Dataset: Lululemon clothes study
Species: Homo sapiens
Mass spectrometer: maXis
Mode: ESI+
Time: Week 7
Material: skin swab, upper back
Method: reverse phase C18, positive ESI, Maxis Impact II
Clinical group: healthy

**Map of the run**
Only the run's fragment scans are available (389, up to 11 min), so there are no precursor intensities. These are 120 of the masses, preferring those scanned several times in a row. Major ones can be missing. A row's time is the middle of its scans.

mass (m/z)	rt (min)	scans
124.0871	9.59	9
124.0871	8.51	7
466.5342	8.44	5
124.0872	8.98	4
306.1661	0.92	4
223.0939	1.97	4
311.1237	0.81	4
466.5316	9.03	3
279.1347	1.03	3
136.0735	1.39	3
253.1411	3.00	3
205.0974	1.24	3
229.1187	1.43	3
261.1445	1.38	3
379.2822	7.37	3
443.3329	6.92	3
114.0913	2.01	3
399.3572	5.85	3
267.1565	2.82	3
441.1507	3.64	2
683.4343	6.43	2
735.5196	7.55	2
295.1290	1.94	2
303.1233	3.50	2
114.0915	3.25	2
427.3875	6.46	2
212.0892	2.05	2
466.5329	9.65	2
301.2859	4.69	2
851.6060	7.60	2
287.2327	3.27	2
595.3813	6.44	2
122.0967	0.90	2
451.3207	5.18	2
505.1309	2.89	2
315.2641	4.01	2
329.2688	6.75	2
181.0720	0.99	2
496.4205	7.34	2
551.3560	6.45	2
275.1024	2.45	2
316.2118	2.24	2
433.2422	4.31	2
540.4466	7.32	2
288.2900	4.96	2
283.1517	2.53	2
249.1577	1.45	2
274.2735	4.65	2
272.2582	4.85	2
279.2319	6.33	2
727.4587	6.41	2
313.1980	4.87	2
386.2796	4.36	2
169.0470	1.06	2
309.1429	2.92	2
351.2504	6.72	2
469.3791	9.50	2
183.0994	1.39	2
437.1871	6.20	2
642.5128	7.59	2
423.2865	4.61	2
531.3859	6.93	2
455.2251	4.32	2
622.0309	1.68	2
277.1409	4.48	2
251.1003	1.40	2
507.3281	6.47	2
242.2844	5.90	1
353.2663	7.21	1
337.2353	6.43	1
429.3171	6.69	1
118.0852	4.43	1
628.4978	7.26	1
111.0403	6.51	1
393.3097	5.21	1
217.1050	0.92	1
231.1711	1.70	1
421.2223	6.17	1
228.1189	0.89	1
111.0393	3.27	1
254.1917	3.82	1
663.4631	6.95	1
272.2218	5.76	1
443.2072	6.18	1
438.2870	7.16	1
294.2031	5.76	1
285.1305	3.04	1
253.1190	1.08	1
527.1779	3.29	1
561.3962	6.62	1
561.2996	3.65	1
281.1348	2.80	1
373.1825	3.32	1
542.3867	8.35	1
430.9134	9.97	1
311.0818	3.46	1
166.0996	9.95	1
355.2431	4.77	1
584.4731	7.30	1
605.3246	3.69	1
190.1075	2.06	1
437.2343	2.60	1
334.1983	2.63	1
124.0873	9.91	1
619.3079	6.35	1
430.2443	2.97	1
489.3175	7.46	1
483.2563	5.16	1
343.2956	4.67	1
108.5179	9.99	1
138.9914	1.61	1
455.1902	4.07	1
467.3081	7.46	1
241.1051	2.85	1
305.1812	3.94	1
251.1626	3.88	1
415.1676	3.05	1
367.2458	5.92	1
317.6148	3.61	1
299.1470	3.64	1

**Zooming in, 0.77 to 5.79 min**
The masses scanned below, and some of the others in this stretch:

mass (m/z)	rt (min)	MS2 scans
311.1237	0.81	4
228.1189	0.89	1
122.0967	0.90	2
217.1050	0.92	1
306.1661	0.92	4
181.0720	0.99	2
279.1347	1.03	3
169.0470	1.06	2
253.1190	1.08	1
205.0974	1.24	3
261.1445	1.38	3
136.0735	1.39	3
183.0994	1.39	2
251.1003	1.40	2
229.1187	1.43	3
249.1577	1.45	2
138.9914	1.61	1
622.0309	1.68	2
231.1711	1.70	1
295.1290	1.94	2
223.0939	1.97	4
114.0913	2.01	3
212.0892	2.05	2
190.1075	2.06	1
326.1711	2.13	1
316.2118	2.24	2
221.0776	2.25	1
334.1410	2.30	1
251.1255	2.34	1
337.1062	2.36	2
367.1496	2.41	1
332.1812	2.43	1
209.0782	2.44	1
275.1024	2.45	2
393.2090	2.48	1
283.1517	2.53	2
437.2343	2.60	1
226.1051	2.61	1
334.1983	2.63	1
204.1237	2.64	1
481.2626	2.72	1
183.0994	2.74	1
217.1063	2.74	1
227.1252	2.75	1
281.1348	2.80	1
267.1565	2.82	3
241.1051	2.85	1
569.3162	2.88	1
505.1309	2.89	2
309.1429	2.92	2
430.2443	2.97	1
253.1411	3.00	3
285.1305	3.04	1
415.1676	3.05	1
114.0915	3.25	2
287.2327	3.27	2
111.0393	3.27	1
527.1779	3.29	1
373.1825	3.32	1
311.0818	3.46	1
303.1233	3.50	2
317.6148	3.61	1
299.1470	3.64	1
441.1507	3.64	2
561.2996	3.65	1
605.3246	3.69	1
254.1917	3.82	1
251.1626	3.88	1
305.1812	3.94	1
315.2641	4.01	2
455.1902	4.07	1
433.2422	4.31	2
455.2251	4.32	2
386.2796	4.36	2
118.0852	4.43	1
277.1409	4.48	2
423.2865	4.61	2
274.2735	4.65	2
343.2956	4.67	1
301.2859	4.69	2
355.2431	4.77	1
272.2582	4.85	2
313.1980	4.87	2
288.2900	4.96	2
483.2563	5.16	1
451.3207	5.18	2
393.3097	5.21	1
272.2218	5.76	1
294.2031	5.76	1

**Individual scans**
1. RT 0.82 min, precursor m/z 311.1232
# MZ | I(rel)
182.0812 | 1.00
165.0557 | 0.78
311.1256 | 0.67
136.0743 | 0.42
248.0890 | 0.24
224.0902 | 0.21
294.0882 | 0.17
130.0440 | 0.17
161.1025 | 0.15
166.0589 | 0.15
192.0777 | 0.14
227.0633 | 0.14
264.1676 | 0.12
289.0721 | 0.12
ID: Level 3: C14H18N2O6 | [M+H]+ | Glutamyltyrosine or isomer | NC(CCC(=O)NC(Cc1ccc(O)cc1)C(=O)O)C(=O)O. Belongs to Carboxylic acids and derivatives.

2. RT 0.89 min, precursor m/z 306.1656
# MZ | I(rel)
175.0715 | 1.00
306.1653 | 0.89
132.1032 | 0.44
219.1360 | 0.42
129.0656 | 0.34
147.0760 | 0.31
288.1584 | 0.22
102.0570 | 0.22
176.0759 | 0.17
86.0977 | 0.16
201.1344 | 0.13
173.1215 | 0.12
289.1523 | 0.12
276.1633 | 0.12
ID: C12H24N3O6+; most likely C12H23N3O6 as [M+H]+. No structure assigned. Estimated probability 0.93. Class: Polypeptides.

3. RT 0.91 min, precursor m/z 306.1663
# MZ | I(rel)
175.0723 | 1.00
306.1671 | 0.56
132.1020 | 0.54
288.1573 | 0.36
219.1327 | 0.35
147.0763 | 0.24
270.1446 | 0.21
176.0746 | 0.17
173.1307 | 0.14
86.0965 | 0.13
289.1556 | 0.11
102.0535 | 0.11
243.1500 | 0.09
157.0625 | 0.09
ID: C12H24N3O6+; most likely C12H23N3O6 as [M+H]+. No structure assigned. Estimated probability 0.96. Class: Polypeptides.

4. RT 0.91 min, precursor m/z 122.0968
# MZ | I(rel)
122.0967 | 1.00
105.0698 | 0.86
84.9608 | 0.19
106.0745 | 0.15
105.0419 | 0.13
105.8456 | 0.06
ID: Ion formula C8H12N+; adduct and structure open. Estimated probability 1.00.

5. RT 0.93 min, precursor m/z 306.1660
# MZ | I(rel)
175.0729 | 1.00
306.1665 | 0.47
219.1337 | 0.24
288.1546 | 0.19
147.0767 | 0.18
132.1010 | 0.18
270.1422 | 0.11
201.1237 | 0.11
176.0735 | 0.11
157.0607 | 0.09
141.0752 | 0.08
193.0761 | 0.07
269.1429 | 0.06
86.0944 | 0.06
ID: C12H24N3O6+; most likely C12H23N3O6 as [M+H]+. No structure assigned. Estimated probability 0.95. Class: Polypeptides.

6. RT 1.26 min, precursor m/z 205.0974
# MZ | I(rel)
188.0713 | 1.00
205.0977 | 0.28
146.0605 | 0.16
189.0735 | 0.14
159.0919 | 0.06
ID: Tryptophan, C11H12N2O2, [M+H]+, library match (level 2). SMILES NC(Cc1c[nH]c2ccccc12)C(=O)O The isomer O=C(O)CNCc1c[nH]c2ccccc12 fits about as well. Compound class: Organoheterocyclic compounds / Indoles and derivatives.

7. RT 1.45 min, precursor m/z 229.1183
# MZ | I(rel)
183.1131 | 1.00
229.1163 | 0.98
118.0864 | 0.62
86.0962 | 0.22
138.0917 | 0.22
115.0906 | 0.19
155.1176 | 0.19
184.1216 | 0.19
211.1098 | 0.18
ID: C10H17N2O4+; most likely C10H16N2O4 as [M+H]+. No structure assigned. Estimated probability 0.82. Class: Carboxylic acids and derivatives.
Ranked candidates for C10H16N2O4 [M+H]+:
  Pyroglutamylvaline, CC(C)C(NC(=O)C1CCC(=O)N1)C(=O)O 0.25
  other 0.75

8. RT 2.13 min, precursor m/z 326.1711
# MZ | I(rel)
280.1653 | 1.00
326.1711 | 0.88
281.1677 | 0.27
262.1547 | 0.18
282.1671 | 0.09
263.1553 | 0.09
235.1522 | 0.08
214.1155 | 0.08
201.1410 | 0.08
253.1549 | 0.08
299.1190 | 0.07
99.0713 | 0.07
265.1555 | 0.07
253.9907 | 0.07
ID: Mass differences fit CH2O2 to 280.1653, CH2O2 + H2O to 262.1547. C15H24N3O5+; most likely C15H23N3O5 as [M+H]+. No structure assigned. Estimated probability 0.76. Class: Carboxylic acids and derivatives. This scan alone may not settle the call.
Ranked candidates for C15H23N3O5 [M+H]+:
  O=C(O)CCCCCCCC(=O)NC(Cc1cnc[nH]1)C(=O)O (in silico) 0.14
  other 0.86

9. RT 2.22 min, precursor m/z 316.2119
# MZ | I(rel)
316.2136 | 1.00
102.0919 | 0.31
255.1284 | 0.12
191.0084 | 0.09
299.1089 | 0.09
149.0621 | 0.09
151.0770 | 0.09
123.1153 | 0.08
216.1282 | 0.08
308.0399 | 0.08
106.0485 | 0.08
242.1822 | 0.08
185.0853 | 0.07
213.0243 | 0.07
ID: Ion formula C16H30NO5+; adduct and structure open. This scan alone may not settle the call.

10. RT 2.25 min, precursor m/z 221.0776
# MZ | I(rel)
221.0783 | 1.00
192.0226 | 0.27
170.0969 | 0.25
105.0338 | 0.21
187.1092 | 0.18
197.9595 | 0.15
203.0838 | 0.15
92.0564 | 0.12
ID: Ion formula C10H14NaO4+; adduct and structure open. This ion alone may not settle the call.

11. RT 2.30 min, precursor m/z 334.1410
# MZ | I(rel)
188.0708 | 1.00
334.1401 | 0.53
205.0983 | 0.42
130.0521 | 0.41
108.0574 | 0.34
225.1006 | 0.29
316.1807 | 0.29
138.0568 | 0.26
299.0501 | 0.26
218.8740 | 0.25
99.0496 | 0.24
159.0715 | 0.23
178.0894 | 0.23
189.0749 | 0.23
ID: Mass differences fit C5H7NO3 to 205.0983. [M+H]+ of C16H19N3O5; best candidate, uncertain: Golotimod, NC(CCC(=O)NC(Cc1c[nH]c2ccccc12)C(=O)O)C(=O)O. Estimated probability 0.58.
Ranked candidates for C16H19N3O5 [M+H]+:
  Golotimod, NC(CCC(=O)NC(Cc1c[nH]c2ccccc12)C(=O)O)C(=O)O 0.58
  other 0.42

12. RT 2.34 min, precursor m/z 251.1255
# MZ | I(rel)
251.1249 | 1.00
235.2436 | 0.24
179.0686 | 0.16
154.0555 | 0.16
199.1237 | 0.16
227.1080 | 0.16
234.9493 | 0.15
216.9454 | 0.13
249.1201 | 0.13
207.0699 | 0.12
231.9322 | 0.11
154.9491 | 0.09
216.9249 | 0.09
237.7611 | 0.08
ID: Best ion formula, uncertain: C12H20NaO4+. This scan alone may not settle the call.

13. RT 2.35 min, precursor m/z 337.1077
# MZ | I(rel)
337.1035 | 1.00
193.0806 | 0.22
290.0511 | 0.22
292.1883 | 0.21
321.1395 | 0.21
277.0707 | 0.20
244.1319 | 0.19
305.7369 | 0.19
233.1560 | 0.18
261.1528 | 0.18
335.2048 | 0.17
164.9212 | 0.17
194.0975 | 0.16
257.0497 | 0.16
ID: Best ion formula, uncertain: C18H18NaO5+. This ion alone may not settle the call. Some main peaks are unassigned, so the spectrum may be mixed.

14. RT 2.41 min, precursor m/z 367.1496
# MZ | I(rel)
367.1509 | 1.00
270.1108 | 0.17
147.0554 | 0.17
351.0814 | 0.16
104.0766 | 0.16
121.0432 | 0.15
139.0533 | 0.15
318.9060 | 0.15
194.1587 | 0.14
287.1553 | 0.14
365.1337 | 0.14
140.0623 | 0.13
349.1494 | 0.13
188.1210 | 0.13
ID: Unassigned.

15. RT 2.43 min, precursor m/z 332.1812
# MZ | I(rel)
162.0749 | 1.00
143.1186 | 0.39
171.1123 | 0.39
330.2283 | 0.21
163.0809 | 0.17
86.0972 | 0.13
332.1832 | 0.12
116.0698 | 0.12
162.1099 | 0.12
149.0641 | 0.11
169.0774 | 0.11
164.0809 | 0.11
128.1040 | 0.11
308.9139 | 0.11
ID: Best ion formula, uncertain: C14H26N3O6+. Estimated probability 0.58.

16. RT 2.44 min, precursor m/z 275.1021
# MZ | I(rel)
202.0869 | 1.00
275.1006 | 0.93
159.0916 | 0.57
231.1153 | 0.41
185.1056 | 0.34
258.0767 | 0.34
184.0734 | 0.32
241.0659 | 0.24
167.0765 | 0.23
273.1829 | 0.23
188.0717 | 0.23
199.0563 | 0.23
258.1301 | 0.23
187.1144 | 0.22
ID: Mass differences fit NH3 to 258.0767. Candidate ion formulas, none certain: C14H15N2O4+, score 0.87. If right, neutral C14H14N2O4, [M+H]+.

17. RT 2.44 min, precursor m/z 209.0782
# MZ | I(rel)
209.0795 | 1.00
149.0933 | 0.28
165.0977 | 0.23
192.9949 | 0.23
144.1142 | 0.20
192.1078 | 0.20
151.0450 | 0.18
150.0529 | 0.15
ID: Best ion formula, uncertain: C9H14NaO4+. This scan alone may not settle the call.

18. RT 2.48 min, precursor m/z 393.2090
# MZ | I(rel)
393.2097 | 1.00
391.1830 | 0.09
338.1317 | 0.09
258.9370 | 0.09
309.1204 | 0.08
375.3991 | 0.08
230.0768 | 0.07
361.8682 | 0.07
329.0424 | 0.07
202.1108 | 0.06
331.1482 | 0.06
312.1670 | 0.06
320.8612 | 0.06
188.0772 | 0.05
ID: Best ion formula, uncertain: C16H34NaO9+. This ion alone may not settle the call.

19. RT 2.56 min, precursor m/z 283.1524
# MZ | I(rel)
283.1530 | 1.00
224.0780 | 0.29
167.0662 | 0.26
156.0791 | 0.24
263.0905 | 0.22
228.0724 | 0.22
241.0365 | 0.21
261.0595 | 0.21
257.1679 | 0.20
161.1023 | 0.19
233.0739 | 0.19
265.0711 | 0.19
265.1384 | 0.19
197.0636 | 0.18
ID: Best ion formula, uncertain: C15H23O5+. This scan alone may not settle the call. Some main peaks are unassigned, so the spectrum may be mixed.

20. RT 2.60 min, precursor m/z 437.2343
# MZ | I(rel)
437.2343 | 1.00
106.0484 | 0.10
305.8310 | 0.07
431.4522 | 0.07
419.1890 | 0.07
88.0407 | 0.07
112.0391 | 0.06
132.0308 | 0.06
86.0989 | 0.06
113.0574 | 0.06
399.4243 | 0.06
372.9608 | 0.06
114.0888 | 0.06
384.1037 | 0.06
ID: Ion formula C18H38NaO10+; adduct and structure open. This ion alone may not settle the call.

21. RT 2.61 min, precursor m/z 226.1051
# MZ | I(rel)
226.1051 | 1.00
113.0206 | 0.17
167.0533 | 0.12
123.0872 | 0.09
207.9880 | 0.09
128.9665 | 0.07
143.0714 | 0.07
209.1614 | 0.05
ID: Ion formula C9H17NNaO4+; adduct and structure open. This ion alone may not settle the call.

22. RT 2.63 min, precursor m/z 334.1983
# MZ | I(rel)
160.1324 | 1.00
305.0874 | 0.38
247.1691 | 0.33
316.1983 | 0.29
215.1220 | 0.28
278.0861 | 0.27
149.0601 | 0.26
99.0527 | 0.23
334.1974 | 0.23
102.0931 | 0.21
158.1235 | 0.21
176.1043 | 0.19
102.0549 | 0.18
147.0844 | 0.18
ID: Ion formula C14H28N3O6+; adduct and structure open. This scan alone may not settle the call.

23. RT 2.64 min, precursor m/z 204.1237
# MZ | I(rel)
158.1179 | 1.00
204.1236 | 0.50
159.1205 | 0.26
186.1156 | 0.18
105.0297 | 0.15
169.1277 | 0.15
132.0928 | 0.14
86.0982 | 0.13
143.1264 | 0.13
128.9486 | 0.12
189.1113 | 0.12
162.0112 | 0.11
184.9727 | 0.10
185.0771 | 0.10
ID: Mass differences fit CH2O2 to 158.1179. Best ion formula, uncertain: C9H18NO4+.

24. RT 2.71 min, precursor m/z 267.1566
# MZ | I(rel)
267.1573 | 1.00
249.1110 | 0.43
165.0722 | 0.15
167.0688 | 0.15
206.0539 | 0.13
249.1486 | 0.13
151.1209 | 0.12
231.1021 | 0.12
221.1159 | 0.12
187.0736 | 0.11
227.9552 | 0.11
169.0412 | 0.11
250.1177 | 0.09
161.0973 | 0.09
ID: Mass differences fit H2O to 249.1486, C2H6O to 221.1159. Best ion formula, uncertain: C15H23O4+. This scan alone may not settle the call.

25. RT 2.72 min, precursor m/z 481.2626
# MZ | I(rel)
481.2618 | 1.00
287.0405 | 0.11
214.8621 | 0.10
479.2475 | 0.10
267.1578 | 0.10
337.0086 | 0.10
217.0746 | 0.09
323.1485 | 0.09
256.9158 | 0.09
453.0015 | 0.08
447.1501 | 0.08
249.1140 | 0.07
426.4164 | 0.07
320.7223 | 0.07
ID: Best ion formula, uncertain: C20H42NaO11+. This ion alone may not settle the call.

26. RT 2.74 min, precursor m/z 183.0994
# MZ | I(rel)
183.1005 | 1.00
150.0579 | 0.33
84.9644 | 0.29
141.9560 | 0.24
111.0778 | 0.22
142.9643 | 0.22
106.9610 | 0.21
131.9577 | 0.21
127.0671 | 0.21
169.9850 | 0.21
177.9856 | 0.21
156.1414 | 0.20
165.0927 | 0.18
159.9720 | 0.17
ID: Best ion formula, uncertain: C10H15O3+. This scan alone may not settle the call. Some main peaks are unassigned, so the spectrum may be mixed.

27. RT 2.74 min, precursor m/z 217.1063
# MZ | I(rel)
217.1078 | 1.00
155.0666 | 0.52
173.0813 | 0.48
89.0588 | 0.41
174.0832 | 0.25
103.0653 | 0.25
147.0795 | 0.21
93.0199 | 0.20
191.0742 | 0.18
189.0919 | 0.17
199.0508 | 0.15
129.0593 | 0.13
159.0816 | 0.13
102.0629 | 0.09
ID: Ion formula C10H17O5+; adduct and structure open. This scan alone may not settle the call.

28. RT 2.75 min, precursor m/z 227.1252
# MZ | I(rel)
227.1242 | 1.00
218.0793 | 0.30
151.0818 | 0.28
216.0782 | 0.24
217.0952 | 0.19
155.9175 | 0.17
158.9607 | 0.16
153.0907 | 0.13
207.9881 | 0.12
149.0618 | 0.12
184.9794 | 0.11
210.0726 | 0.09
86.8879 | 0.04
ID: Ion formula C10H20NaO4+; adduct and structure open. This ion alone may not settle the call. Some main peaks are unassigned, so the spectrum may be mixed.

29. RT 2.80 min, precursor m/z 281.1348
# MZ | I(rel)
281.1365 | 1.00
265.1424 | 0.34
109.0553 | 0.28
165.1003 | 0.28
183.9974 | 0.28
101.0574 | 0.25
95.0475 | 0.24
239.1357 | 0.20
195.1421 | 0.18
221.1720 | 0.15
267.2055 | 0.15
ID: Best ion formula, uncertain: C15H21O5+. This scan alone may not settle the call.

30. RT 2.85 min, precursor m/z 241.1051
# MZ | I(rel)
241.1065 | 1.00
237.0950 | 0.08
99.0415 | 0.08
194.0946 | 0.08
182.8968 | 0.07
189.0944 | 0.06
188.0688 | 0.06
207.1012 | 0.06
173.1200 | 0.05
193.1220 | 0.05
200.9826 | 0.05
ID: Best ion formula, uncertain: C10H18NaO5+. This ion alone may not settle the call.

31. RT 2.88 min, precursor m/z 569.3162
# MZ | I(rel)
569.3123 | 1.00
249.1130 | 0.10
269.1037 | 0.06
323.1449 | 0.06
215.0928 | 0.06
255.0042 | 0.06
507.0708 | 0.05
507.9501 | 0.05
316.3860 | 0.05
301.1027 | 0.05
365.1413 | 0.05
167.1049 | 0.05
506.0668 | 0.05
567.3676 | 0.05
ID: Best ion formula, uncertain: C24H50NaO13+. This ion alone may not settle the call.

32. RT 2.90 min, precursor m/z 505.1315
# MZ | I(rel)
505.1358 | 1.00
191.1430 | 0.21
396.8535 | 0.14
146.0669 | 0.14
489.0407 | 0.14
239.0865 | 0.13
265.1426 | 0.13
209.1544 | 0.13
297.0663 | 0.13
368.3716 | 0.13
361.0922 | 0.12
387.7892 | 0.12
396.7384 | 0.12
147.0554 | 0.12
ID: Best ion formula, uncertain: C22H26NaO12+. This ion alone may not settle the call.

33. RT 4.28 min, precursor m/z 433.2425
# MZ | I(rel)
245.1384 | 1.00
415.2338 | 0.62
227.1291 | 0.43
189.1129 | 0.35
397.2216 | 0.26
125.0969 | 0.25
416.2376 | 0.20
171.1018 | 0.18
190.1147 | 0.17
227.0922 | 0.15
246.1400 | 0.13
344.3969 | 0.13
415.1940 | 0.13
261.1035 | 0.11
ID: Best ion formula, uncertain: C21H37O9+.

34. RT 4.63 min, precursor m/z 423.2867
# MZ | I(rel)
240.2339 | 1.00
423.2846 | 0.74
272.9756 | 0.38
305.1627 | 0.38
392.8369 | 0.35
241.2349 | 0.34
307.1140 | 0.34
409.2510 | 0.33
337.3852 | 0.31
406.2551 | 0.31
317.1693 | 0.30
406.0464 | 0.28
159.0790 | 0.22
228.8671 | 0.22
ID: Ion formula C20H43N2O5S+; adduct and structure open. This scan alone may not settle the call.

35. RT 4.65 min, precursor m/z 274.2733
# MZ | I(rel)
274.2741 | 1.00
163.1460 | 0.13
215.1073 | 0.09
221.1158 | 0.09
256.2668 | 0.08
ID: Best ion formula, uncertain: C16H36NO2+. This scan alone may not settle the call.

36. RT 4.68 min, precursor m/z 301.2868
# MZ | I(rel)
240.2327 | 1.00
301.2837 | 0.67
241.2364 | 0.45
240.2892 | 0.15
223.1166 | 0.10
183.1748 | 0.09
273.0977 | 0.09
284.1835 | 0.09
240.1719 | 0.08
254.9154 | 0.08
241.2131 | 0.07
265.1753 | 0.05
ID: C17H37N2O2+; most likely C17H36N2O2 as [M+H]+. No structure assigned. This scan alone may not settle the call. Estimated probability 0.90.
Ranked candidates for C17H36N2O2 [M+H]+:
  lauramidopropyl dimethylamine oxide, CCCCCCCCCCCC(=O)NCCC[N+](C)(C)[O-] 0.45
  other 0.55

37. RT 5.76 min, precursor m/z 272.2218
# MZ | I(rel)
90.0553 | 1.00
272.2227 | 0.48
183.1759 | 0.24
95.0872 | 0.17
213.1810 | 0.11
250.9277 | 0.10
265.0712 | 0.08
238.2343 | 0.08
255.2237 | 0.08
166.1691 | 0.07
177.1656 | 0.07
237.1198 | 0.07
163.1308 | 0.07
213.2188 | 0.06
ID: C15H30NO3+; most likely C15H29NO3 as [M+H]+. No structure assigned. Estimated probability 0.91. Class: Carboxylic acids and derivatives.
Ranked candidates for C15H29NO3 [M+H]+:
  2-(dodecanoylamino)propanoic acid, CCCCCCCCCCCC(=O)NC(C)C(=O)O 0.07
  N-Dodecanoyl-N-methylglycine, CCCCCCCCCCCC(=O)N(C)CC(=O)O 0.06
  other 0.87

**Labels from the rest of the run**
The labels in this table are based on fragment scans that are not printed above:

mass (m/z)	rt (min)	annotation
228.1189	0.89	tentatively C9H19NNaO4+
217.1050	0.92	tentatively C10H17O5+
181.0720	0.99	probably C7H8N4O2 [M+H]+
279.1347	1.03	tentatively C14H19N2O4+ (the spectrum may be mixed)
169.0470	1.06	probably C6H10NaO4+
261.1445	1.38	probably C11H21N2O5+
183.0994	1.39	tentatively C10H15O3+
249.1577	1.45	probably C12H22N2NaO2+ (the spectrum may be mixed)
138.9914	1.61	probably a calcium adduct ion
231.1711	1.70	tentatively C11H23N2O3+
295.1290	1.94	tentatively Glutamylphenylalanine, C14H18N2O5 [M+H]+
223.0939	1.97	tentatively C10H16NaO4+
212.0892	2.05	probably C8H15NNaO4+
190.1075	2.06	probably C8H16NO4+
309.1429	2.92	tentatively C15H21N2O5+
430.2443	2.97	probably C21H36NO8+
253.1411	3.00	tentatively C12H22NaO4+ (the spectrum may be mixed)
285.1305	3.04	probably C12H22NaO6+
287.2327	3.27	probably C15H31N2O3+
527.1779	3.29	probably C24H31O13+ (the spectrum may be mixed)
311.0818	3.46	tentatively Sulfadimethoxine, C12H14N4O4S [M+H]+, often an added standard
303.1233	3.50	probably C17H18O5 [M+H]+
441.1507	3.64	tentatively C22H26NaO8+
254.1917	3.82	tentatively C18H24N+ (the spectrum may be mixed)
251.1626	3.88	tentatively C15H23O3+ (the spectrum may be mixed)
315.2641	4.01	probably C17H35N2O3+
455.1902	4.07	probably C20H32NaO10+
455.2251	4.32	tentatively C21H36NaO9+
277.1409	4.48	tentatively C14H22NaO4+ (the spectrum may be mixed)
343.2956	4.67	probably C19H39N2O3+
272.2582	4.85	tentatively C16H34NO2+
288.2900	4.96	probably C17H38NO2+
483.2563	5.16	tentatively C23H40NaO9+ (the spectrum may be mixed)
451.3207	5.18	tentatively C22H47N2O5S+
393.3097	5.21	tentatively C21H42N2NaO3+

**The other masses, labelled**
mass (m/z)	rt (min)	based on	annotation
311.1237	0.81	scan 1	tentatively Glutamyltyrosine or an isomer, C14H18N2O6 [M+H]+
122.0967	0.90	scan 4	C8H12N+
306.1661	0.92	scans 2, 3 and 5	probably C12H23N3O6 [M+H]+
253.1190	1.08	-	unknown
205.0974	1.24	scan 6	putatively Tryptophan or an isomer, C11H12N2O2 [M+H]+
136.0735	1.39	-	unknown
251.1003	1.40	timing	probably [M+Na]+ of the molecule that gives 229.1187 (C10H16N2O4)
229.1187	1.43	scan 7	probably C10H16N2O4 [M+H]+
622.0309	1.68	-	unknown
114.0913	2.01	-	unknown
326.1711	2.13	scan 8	probably C15H23N3O5 [M+H]+
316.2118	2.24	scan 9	probably C16H30NO5+
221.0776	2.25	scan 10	probably C10H14NaO4+
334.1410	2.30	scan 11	tentatively Golotimod, C16H19N3O5 [M+H]+
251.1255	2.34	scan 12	tentatively C12H20NaO4+
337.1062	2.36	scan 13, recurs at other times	tentatively C18H18NaO5+ (the spectrum may be mixed) (perhaps background, or a peak's tail)
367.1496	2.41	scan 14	unknown
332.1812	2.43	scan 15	tentatively C14H26N3O6+
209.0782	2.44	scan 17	tentatively C9H14NaO4+
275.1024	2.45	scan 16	unknown
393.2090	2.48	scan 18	tentatively C16H34NaO9+
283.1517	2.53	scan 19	tentatively C15H23O5+ (the spectrum may be mixed)
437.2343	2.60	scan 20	probably C18H38NaO10+
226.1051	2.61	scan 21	probably C9H17NNaO4+
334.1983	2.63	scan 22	probably C14H28N3O6+
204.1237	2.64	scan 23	tentatively C9H18NO4+
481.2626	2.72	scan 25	tentatively C20H42NaO11+
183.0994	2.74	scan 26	tentatively C10H15O3+ (the spectrum may be mixed)
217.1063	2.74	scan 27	probably C10H17O5+
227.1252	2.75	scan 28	probably C10H20NaO4+ (the spectrum may be mixed)
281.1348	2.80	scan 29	tentatively C15H21O5+
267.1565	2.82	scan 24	tentatively C15H23O4+
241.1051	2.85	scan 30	tentatively C10H18NaO5+
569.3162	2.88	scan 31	tentatively C24H50NaO13+
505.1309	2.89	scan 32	tentatively C22H26NaO12+
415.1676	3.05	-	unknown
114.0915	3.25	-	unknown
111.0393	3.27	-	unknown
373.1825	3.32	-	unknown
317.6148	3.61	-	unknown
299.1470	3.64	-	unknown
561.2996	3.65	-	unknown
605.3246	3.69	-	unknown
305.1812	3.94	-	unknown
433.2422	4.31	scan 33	tentatively C21H37O9+
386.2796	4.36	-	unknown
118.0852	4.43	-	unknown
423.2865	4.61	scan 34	probably C20H43N2O5S+
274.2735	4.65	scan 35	tentatively C16H36NO2+
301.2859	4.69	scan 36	probably C17H36N2O2 [M+H]+
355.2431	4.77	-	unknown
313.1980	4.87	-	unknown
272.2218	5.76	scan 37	probably C15H29NO3 [M+H]+
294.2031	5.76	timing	probably [M+Na]+ of the molecule that gives 272.2218 (C15H29NO3)

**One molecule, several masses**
- At 1.43 min, 2 masses probably come from one molecule, C10H16N2O4: 229.1187 [M+H]+ and 251.1003 [M+Na]+.
- At 5.76 min, 2 masses probably come from one molecule, C15H29NO3: 272.2218 [M+H]+ and 294.2031 [M+Na]+.